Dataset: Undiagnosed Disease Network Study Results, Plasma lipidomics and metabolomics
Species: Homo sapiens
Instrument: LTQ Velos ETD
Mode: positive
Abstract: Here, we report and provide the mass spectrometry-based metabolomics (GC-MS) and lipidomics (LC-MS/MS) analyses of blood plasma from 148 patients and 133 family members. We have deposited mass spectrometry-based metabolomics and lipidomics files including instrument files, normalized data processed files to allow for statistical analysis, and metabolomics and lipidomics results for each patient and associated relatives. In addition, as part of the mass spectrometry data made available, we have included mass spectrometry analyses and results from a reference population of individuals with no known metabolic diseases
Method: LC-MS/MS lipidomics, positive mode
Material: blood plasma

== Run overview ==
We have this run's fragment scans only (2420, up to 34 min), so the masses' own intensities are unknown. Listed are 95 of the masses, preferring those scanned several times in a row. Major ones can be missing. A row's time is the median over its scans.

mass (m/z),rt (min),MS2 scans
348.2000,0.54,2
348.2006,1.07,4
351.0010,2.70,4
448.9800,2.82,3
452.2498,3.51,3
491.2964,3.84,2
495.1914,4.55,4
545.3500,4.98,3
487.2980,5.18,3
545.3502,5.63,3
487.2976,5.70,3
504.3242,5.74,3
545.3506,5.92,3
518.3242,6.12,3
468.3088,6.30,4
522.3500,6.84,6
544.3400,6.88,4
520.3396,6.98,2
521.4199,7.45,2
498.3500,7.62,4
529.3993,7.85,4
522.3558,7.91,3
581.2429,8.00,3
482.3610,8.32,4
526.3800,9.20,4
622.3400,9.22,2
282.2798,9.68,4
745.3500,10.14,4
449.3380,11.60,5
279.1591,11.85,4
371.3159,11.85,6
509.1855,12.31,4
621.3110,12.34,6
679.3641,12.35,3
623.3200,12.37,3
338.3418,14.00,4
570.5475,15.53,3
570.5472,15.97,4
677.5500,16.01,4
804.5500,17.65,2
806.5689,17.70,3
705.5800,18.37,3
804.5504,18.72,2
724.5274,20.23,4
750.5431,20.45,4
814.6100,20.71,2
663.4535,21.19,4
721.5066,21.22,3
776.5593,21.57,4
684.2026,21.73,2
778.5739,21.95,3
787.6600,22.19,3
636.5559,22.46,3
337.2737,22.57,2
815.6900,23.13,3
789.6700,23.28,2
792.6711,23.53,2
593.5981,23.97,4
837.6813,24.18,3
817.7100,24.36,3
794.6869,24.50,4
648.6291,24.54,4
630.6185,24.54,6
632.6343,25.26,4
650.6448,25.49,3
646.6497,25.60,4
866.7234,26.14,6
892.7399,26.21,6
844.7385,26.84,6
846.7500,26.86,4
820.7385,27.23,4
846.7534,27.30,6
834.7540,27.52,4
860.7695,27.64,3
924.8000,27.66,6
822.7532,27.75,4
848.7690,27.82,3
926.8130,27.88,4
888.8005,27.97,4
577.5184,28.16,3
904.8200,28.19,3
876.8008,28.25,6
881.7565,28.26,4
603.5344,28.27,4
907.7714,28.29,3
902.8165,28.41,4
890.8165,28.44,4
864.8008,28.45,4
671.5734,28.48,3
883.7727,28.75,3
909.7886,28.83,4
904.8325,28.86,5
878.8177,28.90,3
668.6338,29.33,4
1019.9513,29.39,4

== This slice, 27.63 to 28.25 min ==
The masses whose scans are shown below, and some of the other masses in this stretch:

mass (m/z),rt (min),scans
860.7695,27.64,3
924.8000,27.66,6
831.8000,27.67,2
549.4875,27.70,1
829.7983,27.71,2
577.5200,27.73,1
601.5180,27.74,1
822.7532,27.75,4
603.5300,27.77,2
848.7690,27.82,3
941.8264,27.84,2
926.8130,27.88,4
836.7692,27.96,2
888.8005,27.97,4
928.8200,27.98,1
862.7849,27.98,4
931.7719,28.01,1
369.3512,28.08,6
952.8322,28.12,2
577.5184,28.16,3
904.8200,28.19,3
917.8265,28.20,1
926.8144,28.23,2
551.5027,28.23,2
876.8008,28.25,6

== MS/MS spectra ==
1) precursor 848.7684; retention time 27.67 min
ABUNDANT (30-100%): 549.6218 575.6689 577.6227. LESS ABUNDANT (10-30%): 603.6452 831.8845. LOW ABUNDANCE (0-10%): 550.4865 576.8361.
Composition C53H102NO6+; not identified further. Class: Glycerolipids. A better scan would help confirm this.
Annotated peaks: 603.6452: C42H83O+; 550.4865: C34H64NO4+

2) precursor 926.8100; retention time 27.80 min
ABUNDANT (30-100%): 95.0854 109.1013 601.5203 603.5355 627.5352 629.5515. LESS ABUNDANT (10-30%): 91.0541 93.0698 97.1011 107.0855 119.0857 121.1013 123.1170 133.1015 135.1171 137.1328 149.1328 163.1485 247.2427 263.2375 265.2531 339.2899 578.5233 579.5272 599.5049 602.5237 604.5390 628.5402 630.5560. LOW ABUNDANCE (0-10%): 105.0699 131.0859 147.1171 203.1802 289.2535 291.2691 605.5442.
Tentative composition C59H108NO6+.
Annotated peaks: 629.5515: C41H73O4+; 627.5352: C41H71O4+; 603.5355: C39H71O4+; 601.5203: C39H69O4+; 599.5049: C39H67O4+; 339.2899: C21H39O3+; 291.2691: C20H35O+; 289.2535: C20H33O+; 265.2531: C18H33O+; 263.2375: C18H31O+; 247.2427: C18H31+; 203.1802: C15H23+; 163.1485: C12H19+; 149.1328: C11H17+; 147.1171: C11H15+; 137.1328: C10H17+; 135.1171: C10H15+; 133.1015: C10H13+; 131.0859: C10H11+; 123.1170: C9H15+; 121.1013: C9H13+; 119.0857: C9H11+; 109.1013: C8H13+; 107.0855: C8H11+; 105.0699: C8H9+; 97.1011: C7H13+; 95.0854: C7H11+; 93.0698: C7H9+; 91.0541: C7H7+

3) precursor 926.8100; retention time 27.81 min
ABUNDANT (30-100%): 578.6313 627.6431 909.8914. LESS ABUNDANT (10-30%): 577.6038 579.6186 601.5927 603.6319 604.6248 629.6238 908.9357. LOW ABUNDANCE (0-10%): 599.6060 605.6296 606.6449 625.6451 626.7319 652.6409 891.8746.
Tentative composition C59H106NO6+. The selected precursor is its M+2 isotope peak.

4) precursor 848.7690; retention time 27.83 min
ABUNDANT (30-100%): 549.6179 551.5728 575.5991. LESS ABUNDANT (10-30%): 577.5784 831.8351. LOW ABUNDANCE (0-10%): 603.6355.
Composition C53H102NO6+; not identified further. Class: Glycerolipids. A better scan would help confirm this.

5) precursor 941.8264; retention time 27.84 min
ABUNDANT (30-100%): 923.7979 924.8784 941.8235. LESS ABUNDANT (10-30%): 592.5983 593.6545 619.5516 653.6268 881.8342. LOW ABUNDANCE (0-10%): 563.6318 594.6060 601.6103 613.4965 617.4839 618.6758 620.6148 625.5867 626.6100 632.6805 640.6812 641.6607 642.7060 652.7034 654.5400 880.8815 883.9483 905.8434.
Tentative composition C59H109N2O6+. Another ion of the same compound would help confirm this.
Annotated peaks: 941.8235: C59H109N2O6+ precursor; 923.7979: C59H105NO6+•; 653.6268: C45H81O2+; 641.6607: C45H85O+; 626.6100: C39H80NO4+; 625.5867: C38H77N2O4+; 620.6148: C44H78N+; 619.5516: C39H73NO4+•; 613.4965: C38H65N2O4+

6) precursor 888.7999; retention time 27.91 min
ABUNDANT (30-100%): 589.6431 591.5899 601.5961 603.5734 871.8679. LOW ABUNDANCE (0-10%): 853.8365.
Tentative composition C56H106NO6+.

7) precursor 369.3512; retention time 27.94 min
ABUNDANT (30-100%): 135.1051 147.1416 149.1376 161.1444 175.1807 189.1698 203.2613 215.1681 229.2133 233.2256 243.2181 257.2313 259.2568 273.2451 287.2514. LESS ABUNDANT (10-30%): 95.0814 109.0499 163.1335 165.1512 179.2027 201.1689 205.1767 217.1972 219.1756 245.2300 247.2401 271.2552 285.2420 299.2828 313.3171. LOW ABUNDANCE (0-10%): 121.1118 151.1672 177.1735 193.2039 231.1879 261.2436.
Composition C27H45+; not identified further. A better scan would help confirm this. Some main peaks are unassigned, so the spectrum may be mixed.

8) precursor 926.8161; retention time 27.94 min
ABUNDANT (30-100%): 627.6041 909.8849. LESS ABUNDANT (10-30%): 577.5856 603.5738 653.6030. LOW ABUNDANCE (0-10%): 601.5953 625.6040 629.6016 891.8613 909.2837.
Composition C59H108NO6+; not identified further. A better scan would help confirm this. Some main peaks are unassigned, so the spectrum may be mixed.

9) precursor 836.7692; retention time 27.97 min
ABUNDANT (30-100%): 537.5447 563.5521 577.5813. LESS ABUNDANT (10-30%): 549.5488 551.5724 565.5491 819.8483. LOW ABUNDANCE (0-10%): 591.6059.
Composition C52H102NO6+; not identified further. A better scan would help confirm this.

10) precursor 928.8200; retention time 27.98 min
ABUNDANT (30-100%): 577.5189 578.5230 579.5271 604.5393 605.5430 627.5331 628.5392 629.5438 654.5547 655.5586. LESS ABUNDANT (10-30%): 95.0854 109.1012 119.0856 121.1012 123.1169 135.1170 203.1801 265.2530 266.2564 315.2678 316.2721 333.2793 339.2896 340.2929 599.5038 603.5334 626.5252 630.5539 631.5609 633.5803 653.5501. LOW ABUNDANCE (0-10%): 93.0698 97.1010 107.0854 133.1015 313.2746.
Composition C59H108NO6+; not identified further. The selected precursor is its M+2 isotope peak.

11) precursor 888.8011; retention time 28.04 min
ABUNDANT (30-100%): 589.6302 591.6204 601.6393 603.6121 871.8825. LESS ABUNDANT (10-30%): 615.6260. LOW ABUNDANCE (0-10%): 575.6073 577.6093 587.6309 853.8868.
Tentative composition C56H106NO6+. A better scan would help confirm this.

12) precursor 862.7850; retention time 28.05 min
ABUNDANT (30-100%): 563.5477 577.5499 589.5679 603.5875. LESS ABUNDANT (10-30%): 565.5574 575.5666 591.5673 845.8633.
Composition C54H104NO6+; not identified further. A better scan would help confirm this.

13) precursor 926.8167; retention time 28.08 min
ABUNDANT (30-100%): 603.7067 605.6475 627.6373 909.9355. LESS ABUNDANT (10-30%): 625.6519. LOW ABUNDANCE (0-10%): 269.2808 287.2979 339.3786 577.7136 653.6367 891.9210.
Tentative composition C59H108NO6+.

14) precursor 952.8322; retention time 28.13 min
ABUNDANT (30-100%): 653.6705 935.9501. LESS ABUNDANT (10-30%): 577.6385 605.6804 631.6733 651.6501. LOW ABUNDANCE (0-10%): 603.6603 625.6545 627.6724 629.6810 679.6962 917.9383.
Tentative composition C61H110NO6+.

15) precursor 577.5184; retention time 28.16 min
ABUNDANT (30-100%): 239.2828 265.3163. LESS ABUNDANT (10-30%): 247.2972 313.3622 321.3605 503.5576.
Tentative composition C37H69O4+. A better scan would help confirm this.

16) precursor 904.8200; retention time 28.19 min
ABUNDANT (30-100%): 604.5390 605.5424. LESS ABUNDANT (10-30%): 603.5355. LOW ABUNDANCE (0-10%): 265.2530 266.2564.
Tentative composition C57H108NO6+. The selected precursor is its M+2 isotope peak.

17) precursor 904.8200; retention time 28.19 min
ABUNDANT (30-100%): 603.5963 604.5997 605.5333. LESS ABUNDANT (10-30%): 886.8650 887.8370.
Tentative composition C57H108NO6+. The selected precursor is its M+2 isotope peak.

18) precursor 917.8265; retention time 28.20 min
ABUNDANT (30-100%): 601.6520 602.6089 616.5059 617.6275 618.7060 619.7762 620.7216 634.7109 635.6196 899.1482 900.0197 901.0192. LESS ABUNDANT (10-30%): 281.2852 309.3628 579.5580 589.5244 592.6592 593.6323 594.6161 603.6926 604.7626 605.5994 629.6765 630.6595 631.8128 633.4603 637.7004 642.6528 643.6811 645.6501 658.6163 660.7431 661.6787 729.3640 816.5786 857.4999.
Tentative composition C57H109N2O6+. A better scan would help confirm this.

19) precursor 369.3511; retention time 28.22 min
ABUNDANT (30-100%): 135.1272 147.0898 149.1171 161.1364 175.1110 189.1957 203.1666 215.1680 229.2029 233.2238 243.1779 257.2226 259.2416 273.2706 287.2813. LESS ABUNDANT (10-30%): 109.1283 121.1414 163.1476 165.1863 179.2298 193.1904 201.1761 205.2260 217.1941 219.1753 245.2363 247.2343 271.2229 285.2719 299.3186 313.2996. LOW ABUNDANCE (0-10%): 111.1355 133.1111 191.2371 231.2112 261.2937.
Tentative composition C27H45+. A better scan would help confirm this. Some main peaks are unassigned, so the spectrum may be mixed.

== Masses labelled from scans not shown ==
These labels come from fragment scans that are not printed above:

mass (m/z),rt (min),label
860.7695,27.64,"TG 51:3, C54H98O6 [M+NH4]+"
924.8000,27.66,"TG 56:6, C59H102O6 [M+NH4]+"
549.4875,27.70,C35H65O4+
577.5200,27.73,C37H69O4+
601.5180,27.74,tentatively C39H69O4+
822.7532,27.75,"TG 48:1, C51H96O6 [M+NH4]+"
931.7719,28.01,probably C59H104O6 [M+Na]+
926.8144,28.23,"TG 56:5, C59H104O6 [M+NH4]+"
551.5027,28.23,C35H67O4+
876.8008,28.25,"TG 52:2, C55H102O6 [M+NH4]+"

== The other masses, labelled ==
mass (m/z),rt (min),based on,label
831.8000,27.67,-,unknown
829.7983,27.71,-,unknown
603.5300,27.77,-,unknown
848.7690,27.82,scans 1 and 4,probably C53H102NO6+
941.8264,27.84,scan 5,tentatively C59H109N2O6+
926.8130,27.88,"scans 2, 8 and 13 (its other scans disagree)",tentatively C59H108NO6+
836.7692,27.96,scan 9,probably C52H102NO6+
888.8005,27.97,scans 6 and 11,tentatively C56H106NO6+
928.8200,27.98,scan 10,perhaps an isotope peak of C59H108NO6+
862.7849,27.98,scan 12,probably C54H104NO6+
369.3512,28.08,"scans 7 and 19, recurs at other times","probably C27H45+ (the spectrum may be mixed) (perhaps background, or a peak's tail)"
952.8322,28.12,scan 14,tentatively C61H110NO6+
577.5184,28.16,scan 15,tentatively C37H69O4+
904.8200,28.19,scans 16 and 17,perhaps an isotope peak of C57H108NO6+
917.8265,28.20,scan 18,tentatively C57H109N2O6+